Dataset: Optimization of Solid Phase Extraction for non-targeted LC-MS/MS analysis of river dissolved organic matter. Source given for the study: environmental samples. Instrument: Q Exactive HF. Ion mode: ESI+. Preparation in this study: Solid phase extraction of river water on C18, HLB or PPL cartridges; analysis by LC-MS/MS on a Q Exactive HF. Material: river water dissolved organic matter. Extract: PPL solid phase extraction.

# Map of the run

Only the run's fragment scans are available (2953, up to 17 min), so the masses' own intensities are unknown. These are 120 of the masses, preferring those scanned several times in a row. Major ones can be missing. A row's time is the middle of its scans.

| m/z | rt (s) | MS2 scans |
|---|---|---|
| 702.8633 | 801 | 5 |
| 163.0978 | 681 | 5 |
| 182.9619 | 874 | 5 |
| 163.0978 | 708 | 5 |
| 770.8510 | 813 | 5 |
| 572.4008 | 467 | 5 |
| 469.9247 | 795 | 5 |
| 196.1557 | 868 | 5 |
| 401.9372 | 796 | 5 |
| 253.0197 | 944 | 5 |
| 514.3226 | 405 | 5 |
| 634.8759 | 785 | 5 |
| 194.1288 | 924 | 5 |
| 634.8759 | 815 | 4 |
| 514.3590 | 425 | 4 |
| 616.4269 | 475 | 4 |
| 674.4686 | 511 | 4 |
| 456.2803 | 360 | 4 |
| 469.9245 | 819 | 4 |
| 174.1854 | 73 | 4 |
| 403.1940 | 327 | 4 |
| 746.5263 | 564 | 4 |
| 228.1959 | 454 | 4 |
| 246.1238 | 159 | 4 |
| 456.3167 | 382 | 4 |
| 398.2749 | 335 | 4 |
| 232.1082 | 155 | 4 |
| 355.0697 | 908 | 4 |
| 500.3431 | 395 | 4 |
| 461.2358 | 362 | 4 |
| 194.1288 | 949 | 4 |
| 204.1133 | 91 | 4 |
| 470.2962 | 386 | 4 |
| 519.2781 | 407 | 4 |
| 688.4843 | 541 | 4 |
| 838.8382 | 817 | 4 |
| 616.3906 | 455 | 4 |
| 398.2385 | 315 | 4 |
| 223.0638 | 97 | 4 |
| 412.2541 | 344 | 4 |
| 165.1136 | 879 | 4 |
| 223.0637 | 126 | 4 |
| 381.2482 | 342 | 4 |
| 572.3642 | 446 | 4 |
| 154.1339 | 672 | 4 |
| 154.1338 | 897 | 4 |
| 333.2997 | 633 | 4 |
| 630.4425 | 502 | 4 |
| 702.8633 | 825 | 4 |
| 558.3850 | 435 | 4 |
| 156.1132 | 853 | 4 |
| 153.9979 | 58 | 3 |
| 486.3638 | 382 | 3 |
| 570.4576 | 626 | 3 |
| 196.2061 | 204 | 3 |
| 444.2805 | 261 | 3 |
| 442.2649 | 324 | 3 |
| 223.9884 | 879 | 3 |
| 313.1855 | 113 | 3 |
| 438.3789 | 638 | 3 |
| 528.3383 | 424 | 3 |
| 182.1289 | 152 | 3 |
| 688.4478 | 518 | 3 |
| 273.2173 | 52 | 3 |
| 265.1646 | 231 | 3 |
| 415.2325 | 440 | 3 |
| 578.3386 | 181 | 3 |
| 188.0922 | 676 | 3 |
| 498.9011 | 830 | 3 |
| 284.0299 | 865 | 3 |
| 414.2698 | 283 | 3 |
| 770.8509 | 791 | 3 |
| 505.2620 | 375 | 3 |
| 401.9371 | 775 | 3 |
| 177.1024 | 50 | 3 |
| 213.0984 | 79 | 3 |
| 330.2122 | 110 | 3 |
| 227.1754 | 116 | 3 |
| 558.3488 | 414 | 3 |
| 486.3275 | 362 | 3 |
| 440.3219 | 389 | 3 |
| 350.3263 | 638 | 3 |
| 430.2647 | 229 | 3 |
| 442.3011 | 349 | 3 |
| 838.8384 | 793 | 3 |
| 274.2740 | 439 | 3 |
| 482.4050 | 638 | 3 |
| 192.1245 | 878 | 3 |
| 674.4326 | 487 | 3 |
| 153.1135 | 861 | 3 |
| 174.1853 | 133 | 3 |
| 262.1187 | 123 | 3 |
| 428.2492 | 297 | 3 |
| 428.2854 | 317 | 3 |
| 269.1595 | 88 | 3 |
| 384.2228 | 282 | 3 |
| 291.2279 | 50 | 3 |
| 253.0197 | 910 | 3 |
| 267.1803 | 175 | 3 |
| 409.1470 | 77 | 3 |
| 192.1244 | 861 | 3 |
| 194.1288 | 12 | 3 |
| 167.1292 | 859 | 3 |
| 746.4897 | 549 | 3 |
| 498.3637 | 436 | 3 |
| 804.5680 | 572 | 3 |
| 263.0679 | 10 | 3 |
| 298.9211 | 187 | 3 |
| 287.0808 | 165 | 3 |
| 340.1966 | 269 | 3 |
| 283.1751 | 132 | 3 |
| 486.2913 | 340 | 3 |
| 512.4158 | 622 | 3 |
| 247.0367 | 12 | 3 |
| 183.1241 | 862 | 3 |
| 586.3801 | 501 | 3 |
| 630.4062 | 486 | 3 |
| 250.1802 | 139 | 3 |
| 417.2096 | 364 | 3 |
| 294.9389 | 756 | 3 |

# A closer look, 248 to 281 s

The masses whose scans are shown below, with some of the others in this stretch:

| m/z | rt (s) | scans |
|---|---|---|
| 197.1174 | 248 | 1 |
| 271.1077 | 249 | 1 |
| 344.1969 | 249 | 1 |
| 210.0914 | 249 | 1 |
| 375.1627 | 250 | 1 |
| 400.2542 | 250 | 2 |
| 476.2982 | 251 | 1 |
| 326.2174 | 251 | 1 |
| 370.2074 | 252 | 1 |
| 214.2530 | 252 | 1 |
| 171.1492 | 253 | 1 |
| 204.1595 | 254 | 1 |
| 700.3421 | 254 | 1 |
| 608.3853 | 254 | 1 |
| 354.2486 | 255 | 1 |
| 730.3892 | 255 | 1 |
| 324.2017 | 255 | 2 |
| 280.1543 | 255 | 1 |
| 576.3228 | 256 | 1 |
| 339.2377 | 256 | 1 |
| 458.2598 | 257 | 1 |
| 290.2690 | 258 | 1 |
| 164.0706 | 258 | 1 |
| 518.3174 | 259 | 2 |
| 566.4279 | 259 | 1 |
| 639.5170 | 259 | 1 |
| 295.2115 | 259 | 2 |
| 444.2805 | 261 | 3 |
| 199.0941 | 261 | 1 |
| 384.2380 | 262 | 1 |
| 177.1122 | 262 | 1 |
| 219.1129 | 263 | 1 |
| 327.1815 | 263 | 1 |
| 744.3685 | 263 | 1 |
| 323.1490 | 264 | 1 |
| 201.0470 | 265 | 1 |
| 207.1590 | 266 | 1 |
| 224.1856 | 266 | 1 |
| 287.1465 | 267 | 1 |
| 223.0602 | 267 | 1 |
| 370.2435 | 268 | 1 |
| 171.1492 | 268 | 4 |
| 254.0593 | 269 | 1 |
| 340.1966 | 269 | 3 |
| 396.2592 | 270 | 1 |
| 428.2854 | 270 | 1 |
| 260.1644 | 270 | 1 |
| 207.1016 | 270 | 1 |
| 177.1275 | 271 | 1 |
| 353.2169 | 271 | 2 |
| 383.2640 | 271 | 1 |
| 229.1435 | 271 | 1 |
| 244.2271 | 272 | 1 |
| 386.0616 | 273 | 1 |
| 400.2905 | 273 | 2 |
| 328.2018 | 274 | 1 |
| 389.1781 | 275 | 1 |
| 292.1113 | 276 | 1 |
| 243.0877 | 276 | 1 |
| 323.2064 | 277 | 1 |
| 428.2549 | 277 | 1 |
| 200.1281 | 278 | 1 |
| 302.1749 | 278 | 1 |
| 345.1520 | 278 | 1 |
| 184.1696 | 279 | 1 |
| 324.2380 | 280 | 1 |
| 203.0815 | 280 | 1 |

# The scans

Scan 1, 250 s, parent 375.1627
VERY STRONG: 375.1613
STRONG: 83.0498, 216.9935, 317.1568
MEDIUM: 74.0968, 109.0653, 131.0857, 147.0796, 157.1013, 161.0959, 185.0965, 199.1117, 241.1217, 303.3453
Ion C15H28NaO9+, likely [M+Na]+ of C15H28O9; structure open. Another ion of the same compound would help confirm this.
Peaks:
  83.0498 C5H7O+
  109.0653 C7H9O+
  131.0857 C10H11+
  157.1013 C12H13+
  161.0959 C11H13O+
  185.0965 C13H13O+
  199.1117 C14H15O+
  317.1568 C13H26NaO7+ (C2H2O2 lost)
  375.1613 precursor

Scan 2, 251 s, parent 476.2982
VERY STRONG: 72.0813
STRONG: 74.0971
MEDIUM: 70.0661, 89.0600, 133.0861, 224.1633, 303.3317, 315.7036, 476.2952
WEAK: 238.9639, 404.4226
Low-mass fragments fit 133.0861 C6H13O3+, 89.0600 C4H9O2+, 72.0813 C4H10N+. Formula: undetermined. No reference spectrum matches.

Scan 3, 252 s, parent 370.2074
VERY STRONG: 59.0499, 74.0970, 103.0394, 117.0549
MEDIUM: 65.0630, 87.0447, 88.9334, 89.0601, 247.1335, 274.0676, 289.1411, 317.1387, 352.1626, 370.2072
Comes out with scan 1, and together they fit one molecule, C15H28O9, as [M+Na]+ there and [M+NH4]+ here. That would make the ion C15H32NO9+.
Peaks:
  59.0499 C3H7O+
  87.0447 C4H7O2+
  89.0601 C4H9O2+
  103.0394 C4H7O3+
  117.0549 C5H9O3+
  370.2072 precursor

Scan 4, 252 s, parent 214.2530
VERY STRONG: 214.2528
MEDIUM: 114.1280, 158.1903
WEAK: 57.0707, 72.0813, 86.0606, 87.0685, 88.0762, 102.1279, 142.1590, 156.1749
[M]+ of C14H32N, probably tributyl(ethyl)azanium, CCCC[N+](CC)(CCCC)CCCC.
Chance of each structure for C14H32N [M]+:
  72% tributyl(ethyl)azanium, CCCC[N+](CC)(CCCC)CCCC
  28% something else
Peaks:
  57.0707 C4H9+ (*CCCC)
  72.0813 C4H10N+
  102.1279 C6H16N+
  114.1280 C7H16N+
  142.1590 C9H20N+ (C5H12 lost)
  156.1749 C10H22N+ (C4H10 lost)
  158.1903 C10H24N+ (C4H8 lost)
  214.2528 precursor

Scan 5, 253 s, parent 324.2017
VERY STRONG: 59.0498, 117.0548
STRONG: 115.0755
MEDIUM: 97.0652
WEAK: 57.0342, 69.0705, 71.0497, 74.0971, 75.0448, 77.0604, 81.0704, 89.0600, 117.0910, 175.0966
Ion C14H30NO7+, likely [M+NH4]+ of C14H26O7; structure open.
Peaks:
  59.0498 C3H7O+
  97.0652 C6H9O+
  115.0755 C6H11O2+
  117.0548 C5H9O3+

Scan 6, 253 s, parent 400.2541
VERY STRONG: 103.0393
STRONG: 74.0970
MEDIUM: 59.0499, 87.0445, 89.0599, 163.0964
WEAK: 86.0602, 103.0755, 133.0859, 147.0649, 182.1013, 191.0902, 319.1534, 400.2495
Ion C17H38NO9+, likely [M+NH4]+ of C17H34O9; structure open. Class: Carboxylic acids and derivatives.
Chance of each structure for C17H34O9 [M+NH4]+:
  17% CC(C)(C)OC(=O)COCCOCCOCCOCCOCCOCO (in silico)
  83% something else
Peaks:
  59.0499 C3H7O+
  87.0445 C4H7O2+
  89.0599 C4H9O2+
  103.0393 C4H7O3+
  163.0964 C7H15O4+

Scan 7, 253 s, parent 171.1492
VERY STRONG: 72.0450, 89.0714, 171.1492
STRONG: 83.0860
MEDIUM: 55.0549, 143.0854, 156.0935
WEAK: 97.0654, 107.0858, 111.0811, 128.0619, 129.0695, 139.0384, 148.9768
Ion C9H19N2O+, likely [M+H]+ of C9H18N2O; structure open.
Chance of each structure for C9H18N2O [M+H]+:
  24% 3-Cyclohexyl-1,1-dimethylurea, CN(C)C(=O)NC1CCCCC1
  76% something else
Peaks:
  55.0549 C4H7+
  72.0450 C3H6NO+ (C6H13N lost)
  83.0860 C6H11+ (C3H8N2O lost)
  89.0714 C3H9N2O+ (C6H10 lost)
  171.1492 precursor

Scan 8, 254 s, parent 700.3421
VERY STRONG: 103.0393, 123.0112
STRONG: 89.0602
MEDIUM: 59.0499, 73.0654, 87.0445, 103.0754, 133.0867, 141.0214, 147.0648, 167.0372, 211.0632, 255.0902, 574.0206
Low-mass fragments fit 103.0754 C5H11O2+, 103.0393 C4H7O3+, 89.0602 C4H9O2+, 87.0445 C4H7O2+. Formula: undetermined. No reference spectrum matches.

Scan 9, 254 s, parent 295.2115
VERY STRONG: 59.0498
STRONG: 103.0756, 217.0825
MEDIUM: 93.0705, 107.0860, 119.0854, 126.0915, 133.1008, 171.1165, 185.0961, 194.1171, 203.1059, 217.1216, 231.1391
Ion C14H31O6+, likely [M+H]+ of C14H30O6; structure open.
Peaks:
  59.0498 C3H7O+
  93.0705 C7H9+
  103.0756 C5H11O2+
  107.0860 C8H11+
  119.0854 C9H11+
  133.1008 C10H13+

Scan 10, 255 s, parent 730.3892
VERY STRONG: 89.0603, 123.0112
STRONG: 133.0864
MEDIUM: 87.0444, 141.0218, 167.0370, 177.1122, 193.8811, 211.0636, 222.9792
Low-mass fragments fit 133.0864 C6H13O3+, 89.0603 C4H9O2+, 87.0444 C4H7O2+. Formula: undetermined. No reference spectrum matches.

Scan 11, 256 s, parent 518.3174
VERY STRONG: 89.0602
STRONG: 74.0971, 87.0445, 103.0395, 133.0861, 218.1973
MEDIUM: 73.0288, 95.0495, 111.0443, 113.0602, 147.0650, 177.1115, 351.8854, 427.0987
Ion C22H48NO12+, likely [M+NH4]+ of C22H44O12; structure open.
Chance of each structure for C22H44O12 [M+NH4]+:
  20% CCOC(=O)COCCOCCOCCOCCOCCOCCOCCOCCOCCO (in silico)
  3% COC(=O)CCOCCOCCOCCOCCOCCOCCOCCOCCOCCO
  77% something else
Peaks:
  73.0288 C3H5O2+
  87.0445 C4H7O2+
  89.0602 C4H9O2+
  95.0495 C6H7O+
  103.0395 C4H7O3+
  111.0443 C6H7O2+
  113.0602 C6H9O2+
  133.0861 C6H13O3+
  147.0650 C6H11O4+
  177.1115 C8H17O4+

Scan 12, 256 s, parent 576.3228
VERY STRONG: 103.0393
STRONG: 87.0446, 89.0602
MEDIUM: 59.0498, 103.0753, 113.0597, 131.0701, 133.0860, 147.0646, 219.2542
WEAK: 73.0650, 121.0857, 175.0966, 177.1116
Ion C24H50NO14+, likely [M+NH4]+ of C24H46O14; structure open.
Chance of each structure for C24H46O14 [M+NH4]+:
  27% COC(=O)CCOCCOCCOCCOCCOCCOCCOCCOCCOCCOCC(=O)O
  14% O=CCOCCOCCOCCOCCOCCOCCOCCOCCOCCOCCOCC(=O)O
  14% CC(=O)OCCOCCOCCOCCOCCOCCOCCOCCOCCOCCOCC(=O)O
  4% COC(=O)COCCOCCOCCOCCOCCOCCOCCOCCOCCOCC(=O)OC
  41% something else
Peaks:
  59.0498 C3H7O+
  87.0446 C4H7O2+
  89.0602 C4H9O2+
  103.0393 C4H7O3+
  103.0753 C5H11O2+
  113.0597 C6H9O2+
  131.0701 C6H11O3+
  133.0860 C6H13O3+
  147.0646 C6H11O4+

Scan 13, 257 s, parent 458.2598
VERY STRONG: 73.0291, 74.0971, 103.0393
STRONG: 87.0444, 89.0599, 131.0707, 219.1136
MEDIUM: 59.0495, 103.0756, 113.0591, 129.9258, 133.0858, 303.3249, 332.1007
Tentative composition C19H40NO11+.
Peaks:
  59.0495 C3H7O+
  73.0291 C3H5O2+
  87.0444 C4H7O2+
  89.0599 C4H9O2+
  103.0393 C4H7O3+
  103.0756 C5H11O2+
  113.0591 C6H9O2+
  131.0707 C6H11O3+
  133.0858 C6H13O3+

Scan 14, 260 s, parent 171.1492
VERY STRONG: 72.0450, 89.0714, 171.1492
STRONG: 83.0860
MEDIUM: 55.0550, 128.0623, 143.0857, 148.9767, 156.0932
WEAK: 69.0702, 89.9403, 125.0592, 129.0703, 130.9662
Ion C9H19N2O+, likely [M+H]+ of C9H18N2O; structure open.
Chance of each structure for C9H18N2O [M+H]+:
  24% 3-Cyclohexyl-1,1-dimethylurea, CN(C)C(=O)NC1CCCCC1
  76% something else
Peaks:
  55.0550 C4H7+
  72.0450 C3H6NO+ (C6H13N lost)
  83.0860 C6H11+ (C3H8N2O lost)
  89.0714 C3H9N2O+ (C6H10 lost)
  171.1492 precursor

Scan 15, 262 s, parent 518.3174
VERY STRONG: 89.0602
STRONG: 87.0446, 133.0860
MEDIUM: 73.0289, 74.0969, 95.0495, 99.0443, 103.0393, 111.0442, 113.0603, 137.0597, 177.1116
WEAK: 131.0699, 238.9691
Ion C22H48NO12+, likely [M+NH4]+ of C22H44O12; structure open.
Chance of each structure:
  10% COC(=O)CCOCCOCCOCCOCCOCCOCCOCCOCCOCCO as [M+NH4]+
  7% OCCOCCOCCOCCOCCOC=COCCOCCOCCOCCOCCO as [M+NH4]+ (in silico)
  3% NOCCOCCOCCOCCOCCOCCOCCOCCOCCOCCOCCO as [M+H]+
  80% something else
Peaks:
  73.0289 C3H5O2+
  87.0446 C4H7O2+
  89.0602 C4H9O2+
  95.0495 C6H7O+
  99.0443 C5H7O2+
  103.0393 C4H7O3+
  111.0442 C6H7O2+
  113.0603 C6H9O2+
  133.0860 C6H13O3+
  137.0597 C8H9O2+
  177.1116 C8H17O4+

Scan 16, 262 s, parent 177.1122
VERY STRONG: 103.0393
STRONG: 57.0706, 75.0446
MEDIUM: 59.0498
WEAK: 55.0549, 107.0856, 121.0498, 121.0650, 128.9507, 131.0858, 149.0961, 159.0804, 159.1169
Ion C8H17O4+, likely [M+H]+ of C8H16O4; structure open.
Chance of each structure for C8H16O4 [M+H]+:
  18% (2-butoxyethoxy)acetic acid, CCCCOCCOCC(=O)O
  3% 2-butoxyethyl 2-hydroxyacetate, CCCCOCCOC(=O)CO
  79% something else
Peaks:
  57.0706 C4H9+
  59.0498 C3H7O+
  75.0446 C3H7O2+
  103.0393 C4H7O3+ (C4H10O lost)

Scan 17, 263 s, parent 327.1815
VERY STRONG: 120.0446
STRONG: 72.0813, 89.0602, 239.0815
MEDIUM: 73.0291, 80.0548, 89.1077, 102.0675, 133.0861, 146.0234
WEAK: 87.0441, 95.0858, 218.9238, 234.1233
Ion C18H23N4O2+, likely [M+H]+ of C18H22N4O2; structure open. Class: Benzene and substituted derivatives.
Peaks:
  72.0813 C4H10N+
  73.0291 C3H5O2+
  89.1077 C4H13N2+
  120.0446 C7H6NO+
  239.0815 C14H11N2O2+ (C4H12N2 lost)

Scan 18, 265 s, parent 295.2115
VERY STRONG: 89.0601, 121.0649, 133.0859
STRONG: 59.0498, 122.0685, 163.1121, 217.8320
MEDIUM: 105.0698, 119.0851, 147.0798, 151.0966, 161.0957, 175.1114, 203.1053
Ion C14H31O6+, likely [M+H]+ of C14H30O6; structure open.
Peaks:
  59.0498 C3H7O+
  89.0601 C4H9O2+
  105.0698 C8H9+
  119.0851 C9H11+
  121.0649 C8H9O+
  133.0859 C6H13O3+
  147.0798 C10H11O+
  151.0966 C6H15O4+
  161.0957 C11H13O+
  163.1121 C11H15O+

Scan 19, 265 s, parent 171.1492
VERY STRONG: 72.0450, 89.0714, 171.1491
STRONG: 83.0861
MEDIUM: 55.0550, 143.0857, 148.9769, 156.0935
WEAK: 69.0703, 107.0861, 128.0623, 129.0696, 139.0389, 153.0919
Ion C9H19N2O+, likely [M+H]+ of C9H18N2O; structure open.
Chance of each structure for C9H18N2O [M+H]+:
  37% 3-Cyclohexyl-1,1-dimethylurea, CN(C)C(=O)NC1CCCCC1
  63% something else
Peaks:
  55.0550 C4H7+
  72.0450 C3H6NO+ (C6H13N lost)
  83.0861 C6H11+ (C3H8N2O lost)
  89.0714 C3H9N2O+ (C6H10 lost)
  171.1491 precursor

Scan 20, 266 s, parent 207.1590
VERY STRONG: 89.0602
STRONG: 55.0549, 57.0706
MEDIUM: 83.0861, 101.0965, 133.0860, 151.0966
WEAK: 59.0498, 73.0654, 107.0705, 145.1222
C10H22O4, seen as [M+H]+; assigned to Triethylene glycol monobutyl ether, CCCCOCCOCCOCCO.
Chance of each structure for C10H22O4 [M+H]+:
  92% Triethylene glycol monobutyl ether, CCCCOCCOCCOCCO
  8% something else
Peaks:
  55.0549 C4H7+
  57.0706 C4H9+ (*CCCC)
  83.0861 C6H11+
  89.0602 C4H9O2+ (*CCOCCO)
  101.0965 C6H13O+ (*CCOCCCC)
  133.0860 C6H13O3+ (*CCOCCOCCO)
  151.0966 C6H15O4+ (*OCCOCCOCCO)

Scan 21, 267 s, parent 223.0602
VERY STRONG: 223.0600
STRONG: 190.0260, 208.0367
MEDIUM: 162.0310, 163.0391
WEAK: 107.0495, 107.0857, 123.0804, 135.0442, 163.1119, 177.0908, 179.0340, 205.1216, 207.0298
Ion C11H11O5+, likely [M+H]+ of C11H10O5; structure open.
Chance of each structure for C11H10O5 [M+H]+:
  6% Fraxidin, COc1cc2ccc(=O)oc2c(O)c1OC
  5% Isofraxidin, COc1cc2ccc(=O)oc2c(OC)c1O
  3% 6-hydroxy-7,8-dimethoxycoumarin, COc1c(O)cc2ccc(=O)oc2c1OC
  86% something else
Peaks:
  107.0495 C7H7O+
  135.0442 C8H7O2+ (C3H4O3 lost)
  162.0310 C9H6O3+•
  163.0391 C9H7O3+ (C2H4O2 lost)
  179.0340 C9H7O4+ (C2H4O lost)
  190.0260 C10H6O4+•
  207.0298 C10H7O5+ (CH4 lost)
  208.0367 C10H8O5+•
  223.0600 precursor

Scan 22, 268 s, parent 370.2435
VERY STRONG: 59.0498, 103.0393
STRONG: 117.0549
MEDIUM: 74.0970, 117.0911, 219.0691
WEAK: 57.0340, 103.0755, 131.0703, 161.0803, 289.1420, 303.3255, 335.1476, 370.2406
Ion C16H36NO8+, likely [M+NH4]+ of C16H32O8; structure open. Class: Carboxylic acids and derivatives.
Chance of each structure for C16H32O8 [M+NH4]+:
  19% CC(C)(C)OC(=O)COCCOCCOCCOCCOCCO
  81% something else
Peaks:
  59.0498 C3H7O+
  103.0393 C4H7O3+
  117.0549 C5H9O3+
  117.0911 C6H13O2+
  370.2406 precursor

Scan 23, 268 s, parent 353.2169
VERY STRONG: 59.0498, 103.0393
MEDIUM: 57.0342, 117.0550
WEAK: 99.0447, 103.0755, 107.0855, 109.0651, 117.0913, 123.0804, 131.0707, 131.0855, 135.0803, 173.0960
Elutes with scan 22, and the two masses fit one molecule, C16H32O8, as [M+NH4]+ there and [M+H]+ here. The ion is then C16H33O8+.
Peaks:
  57.0342 C3H5O+
  59.0498 C3H7O+
  103.0393 C4H7O3+
  117.0550 C5H9O3+

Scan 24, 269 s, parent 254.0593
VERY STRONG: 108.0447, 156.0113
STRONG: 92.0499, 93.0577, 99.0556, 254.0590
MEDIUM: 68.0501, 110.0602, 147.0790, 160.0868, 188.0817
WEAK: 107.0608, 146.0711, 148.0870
Ion C10H12N3O3S+, likely [M+H]+ of C10H11N3O3S; structure open. Class: Benzene and substituted derivatives.
Peaks:
  68.0501 C4H6N+
  92.0499 C6H6N+
  93.0577 C6H7N+•
  99.0556 C4H7N2O+
  108.0447 C6H6NO+
  110.0602 C6H8NO+
  147.0790 C8H9N3+•
  156.0113 C6H6NO2S+ (C4H6N2O lost)
  160.0868 C9H10N3+ (CH2O3S lost)
  188.0817 C10H10N3O+ (H2O2S lost)
  254.0590 precursor

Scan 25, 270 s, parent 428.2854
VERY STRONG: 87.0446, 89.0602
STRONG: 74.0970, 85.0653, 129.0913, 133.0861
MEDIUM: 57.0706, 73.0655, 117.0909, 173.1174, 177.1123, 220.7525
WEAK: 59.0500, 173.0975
The ion is C19H42NO9+.
Peaks:
  57.0706 C4H9+
  73.0655 C4H9O+
  85.0653 C5H9O+
  87.0446 C4H7O2+
  89.0602 C4H9O2+
  117.0909 C6H13O2+
  129.0913 C7H13O2+
  133.0861 C6H13O3+
  173.1174 C9H17O3+
  177.1123 C8H17O4+

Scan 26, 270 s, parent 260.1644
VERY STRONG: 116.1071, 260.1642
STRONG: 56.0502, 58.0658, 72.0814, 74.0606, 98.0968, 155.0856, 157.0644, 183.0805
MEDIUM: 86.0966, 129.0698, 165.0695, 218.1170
The ion is C16H22NO2+. Class: Naphthalenes.
Peaks:
  56.0502 C3H6N+
  58.0658 C3H8N+
  72.0814 C4H10N+
  74.0606 C3H8NO+
  86.0966 C5H12N+
  98.0968 C6H12N+
  116.1071 C6H14NO+
  129.0698 C10H9+
  155.0856 C12H11+
  157.0644 C11H9O+
  165.0695 C13H9+
  183.0805 C13H11O+
  218.1170 C13H16NO2+ (C3H6 lost)
  260.1642 precursor

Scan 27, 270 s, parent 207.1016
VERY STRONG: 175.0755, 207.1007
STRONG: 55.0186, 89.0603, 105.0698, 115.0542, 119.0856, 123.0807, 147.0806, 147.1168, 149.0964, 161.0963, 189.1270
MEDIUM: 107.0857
The ion is C12H15O3+.
Peaks:
  55.0186 C3H3O+
  105.0698 C8H9+
  107.0857 C8H11+
  115.0542 C9H7+ (C3H8O3 lost)
  119.0856 C9H11+ (C3H4O3 lost)
  123.0807 C8H11O+ (C4H4O2 lost)
  147.0806 C10H11O+ (C2H4O2 lost)
  149.0964 C10H13O+ (C2H2O2 lost)
  161.0963 C11H13O+ (CH2O2 lost)
  175.0755 C11H11O2+ (CH4O lost)
  207.1007 precursor

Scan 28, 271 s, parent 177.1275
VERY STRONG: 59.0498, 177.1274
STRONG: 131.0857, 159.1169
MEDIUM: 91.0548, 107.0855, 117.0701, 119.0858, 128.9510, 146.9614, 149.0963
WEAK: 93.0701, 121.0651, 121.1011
The ion is C12H17O+.
Peaks:
  59.0498 C3H7O+
  91.0548 C7H7+ (C5H10O lost)
  93.0701 C7H9+ (C5H8O lost)
  107.0855 C8H11+ (C4H6O lost)
  117.0701 C9H9+ (C3H8O lost)
  119.0858 C9H11+ (C3H6O lost)
  121.0651 C8H9O+ (C4H8 lost)
  121.1011 C9H13+ (C3H4O lost)
  131.0857 C10H11+ (C2H6O lost)
  149.0963 C10H13O+ (C2H4 lost)
  159.1169 C12H15+ (H2O lost)
  177.1274 precursor

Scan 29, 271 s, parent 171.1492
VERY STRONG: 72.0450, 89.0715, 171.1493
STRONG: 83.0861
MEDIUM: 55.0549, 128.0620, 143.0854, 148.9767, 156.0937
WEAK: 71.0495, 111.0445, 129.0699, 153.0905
Ion C9H19N2O+, likely [M+H]+ of C9H18N2O; structure open.
Chance of each structure for C9H18N2O [M+H]+:
  23% 3-Cyclohexyl-1,1-dimethylurea, CN(C)C(=O)NC1CCCCC1
  77% something else
Peaks:
  55.0549 C4H7+
  72.0450 C3H6NO+ (C6H13N lost)
  83.0861 C6H11+ (C3H8N2O lost)
  89.0715 C3H9N2O+ (C6H10 lost)
  171.1493 precursor

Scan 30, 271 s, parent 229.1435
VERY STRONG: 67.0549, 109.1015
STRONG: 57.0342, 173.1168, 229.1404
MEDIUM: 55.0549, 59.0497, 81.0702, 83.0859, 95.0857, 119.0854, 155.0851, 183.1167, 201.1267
Ion C12H21O4+, likely [M+H]+ of C12H20O4; structure open.
Peaks:
  55.0549 C4H7+
  57.0342 C3H5O+
  59.0497 C3H7O+
  67.0549 C5H7+
  81.0702 C6H9+
  83.0859 C6H11+
  95.0857 C7H11+
  109.1015 C8H13+
  119.0854 C9H11+
  173.1168 C9H17O3+ (C3H4O lost)

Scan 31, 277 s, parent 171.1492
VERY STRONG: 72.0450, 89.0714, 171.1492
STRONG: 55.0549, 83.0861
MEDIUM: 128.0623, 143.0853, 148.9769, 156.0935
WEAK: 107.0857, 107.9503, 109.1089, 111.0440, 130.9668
Ion C9H19N2O+, likely [M+H]+ of C9H18N2O; structure open.
Chance of each structure for C9H18N2O [M+H]+:
  23% 3-Cyclohexyl-1,1-dimethylurea, CN(C)C(=O)NC1CCCCC1
  77% something else
Peaks:
  55.0549 C4H7+
  72.0450 C3H6NO+ (C6H13N lost)
  83.0861 C6H11+ (C3H8N2O lost)
  89.0714 C3H9N2O+ (C6H10 lost)
  171.1492 precursor

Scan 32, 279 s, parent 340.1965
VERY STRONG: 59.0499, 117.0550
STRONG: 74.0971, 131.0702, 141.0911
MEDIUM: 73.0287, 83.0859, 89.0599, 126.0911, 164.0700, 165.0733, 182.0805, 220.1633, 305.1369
The ion is C14H30NO8+.
Peaks:
  59.0499 C3H7O+
  73.0287 C3H5O2+
  83.0859 C6H11+
  89.0599 C4H9O2+
  117.0550 C5H9O3+
  131.0702 C6H11O3+
  141.0911 C8H13O2+
  164.0700 C9H10NO2+
  182.0805 C9H12NO3+

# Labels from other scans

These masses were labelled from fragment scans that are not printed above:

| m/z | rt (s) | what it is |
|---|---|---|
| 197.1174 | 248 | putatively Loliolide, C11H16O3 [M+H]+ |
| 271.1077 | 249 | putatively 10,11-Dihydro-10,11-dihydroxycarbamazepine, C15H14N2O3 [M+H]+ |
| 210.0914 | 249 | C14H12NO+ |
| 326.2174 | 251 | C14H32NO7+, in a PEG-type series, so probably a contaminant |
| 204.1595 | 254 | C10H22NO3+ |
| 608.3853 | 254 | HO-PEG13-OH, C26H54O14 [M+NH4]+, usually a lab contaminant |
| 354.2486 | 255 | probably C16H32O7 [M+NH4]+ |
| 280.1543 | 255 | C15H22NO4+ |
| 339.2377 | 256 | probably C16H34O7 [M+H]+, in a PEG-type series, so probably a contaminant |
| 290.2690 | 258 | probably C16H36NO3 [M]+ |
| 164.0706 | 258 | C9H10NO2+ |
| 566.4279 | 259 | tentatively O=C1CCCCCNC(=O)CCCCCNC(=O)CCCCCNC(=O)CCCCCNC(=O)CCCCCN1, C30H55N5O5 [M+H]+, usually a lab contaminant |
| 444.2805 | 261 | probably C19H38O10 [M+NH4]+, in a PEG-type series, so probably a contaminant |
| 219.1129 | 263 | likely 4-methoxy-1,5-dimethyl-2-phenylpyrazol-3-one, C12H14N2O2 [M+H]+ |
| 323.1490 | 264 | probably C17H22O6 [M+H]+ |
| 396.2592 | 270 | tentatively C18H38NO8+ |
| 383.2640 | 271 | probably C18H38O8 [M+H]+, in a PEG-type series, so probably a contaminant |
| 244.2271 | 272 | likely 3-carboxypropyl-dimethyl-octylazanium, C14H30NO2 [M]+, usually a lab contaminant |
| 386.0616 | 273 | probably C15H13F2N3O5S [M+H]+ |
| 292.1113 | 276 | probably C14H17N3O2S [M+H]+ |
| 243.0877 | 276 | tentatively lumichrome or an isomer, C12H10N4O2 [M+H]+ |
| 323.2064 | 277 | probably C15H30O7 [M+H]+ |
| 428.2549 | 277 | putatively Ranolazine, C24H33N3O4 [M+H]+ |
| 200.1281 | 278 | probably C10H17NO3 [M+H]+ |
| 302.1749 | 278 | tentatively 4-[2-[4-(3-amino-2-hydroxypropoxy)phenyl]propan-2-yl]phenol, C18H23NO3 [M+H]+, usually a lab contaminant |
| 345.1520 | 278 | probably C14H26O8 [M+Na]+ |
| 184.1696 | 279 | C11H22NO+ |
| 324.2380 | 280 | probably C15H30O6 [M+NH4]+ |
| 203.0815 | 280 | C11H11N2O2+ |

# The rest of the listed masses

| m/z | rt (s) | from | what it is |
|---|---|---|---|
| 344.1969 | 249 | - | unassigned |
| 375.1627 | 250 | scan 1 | probably C15H28O9 [M+Na]+ |
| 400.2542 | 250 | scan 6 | probably C17H34O9 [M+NH4]+, in a PEG-type series, so probably a contaminant |
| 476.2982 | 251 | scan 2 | unassigned |
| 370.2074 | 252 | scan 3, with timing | probably [M+NH4]+ of the molecule that gives 375.1627 (C15H28O9) |
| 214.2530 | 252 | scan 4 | likely tributyl(ethyl)azanium, C14H32N [M]+ |
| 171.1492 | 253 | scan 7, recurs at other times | probably C9H18N2O [M+H]+ (perhaps background, or a peak's tail) |
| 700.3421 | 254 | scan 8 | unassigned |
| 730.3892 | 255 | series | likely a PEG-type polymer or detergent, one of a series 44.026 Da apart in neutral mass |
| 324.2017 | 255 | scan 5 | probably C14H26O7 [M+NH4]+ |
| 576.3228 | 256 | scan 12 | probably C24H46O14 [M+NH4]+ |
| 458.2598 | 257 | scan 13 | tentatively C19H40NO11+ |
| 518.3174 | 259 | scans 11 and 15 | probably C22H44O12 [M+NH4]+ |
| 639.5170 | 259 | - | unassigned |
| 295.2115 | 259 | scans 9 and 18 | probably C14H30O6 [M+H]+, in a PEG-type series, so probably a contaminant |
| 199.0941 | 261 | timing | probably [M+Na]+ of the molecule that gives 177.1122 (C8H16O4) |
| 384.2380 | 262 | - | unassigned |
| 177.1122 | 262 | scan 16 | probably C8H16O4 [M+H]+ |
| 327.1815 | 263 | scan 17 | probably C18H22N4O2 [M+H]+ |
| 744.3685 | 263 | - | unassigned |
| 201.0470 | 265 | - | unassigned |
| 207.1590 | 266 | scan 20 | Triethylene glycol monobutyl ether, C10H22O4 [M+H]+, usually a lab contaminant |
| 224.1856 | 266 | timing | probably [M+NH4]+ of the molecule that gives 207.1590 (Triethylene glycol monobutyl ether), usually a lab contaminant |
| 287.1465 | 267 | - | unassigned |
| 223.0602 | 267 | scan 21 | probably C11H10O5 [M+H]+ |
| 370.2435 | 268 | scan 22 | probably C16H32O8 [M+NH4]+, in a PEG-type series, so probably a contaminant |
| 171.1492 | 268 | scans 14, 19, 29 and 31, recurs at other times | probably C9H18N2O [M+H]+ (perhaps background, or a peak's tail) |
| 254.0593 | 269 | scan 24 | probably C10H11N3O3S [M+H]+ |
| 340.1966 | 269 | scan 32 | C14H30NO8+ |
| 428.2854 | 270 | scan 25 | C19H42NO9+, in a PEG-type series, so probably a contaminant |
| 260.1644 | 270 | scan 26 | C16H22NO2+ |
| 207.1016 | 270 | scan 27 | C12H15O3+ |
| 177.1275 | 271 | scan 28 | C12H17O+ |
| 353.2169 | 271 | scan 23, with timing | probably [M+H]+ of the molecule that gives 370.2435 (C16H32O8), in a PEG-type series, so probably a contaminant |
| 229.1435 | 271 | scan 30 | probably C12H20O4 [M+H]+ |
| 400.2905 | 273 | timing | probably [M+NH4]+ of the molecule that gives 383.2640 (C18H38O8), in a PEG-type series, so probably a contaminant |
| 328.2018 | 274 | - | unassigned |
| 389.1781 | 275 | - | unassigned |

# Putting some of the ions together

- At 250 s, 2 masses probably come from one molecule, C15H28O9: 375.1627 [M+Na]+ and 370.2074 [M+NH4]+.
- At 262 s, 2 masses probably come from one molecule, C8H16O4: 177.1122 [M+H]+ and 199.0941 [M+Na]+.
- At 266 s, 2 masses probably come from one molecule, Triethylene glycol monobutyl ether (C10H22O4), usually a lab contaminant: 207.1590 [M+H]+ and 224.1856 [M+NH4]+.
- At 268 s, 2 masses probably come from one molecule, C16H32O8, in a PEG-type series, so probably a contaminant: 370.2435 [M+NH4]+ and 353.2169 [M+H]+.
- At 271 s, 2 masses probably come from one molecule, C18H38O8, in a PEG-type series, so probably a contaminant: 383.2640 [M+H]+ and 400.2905 [M+NH4]+.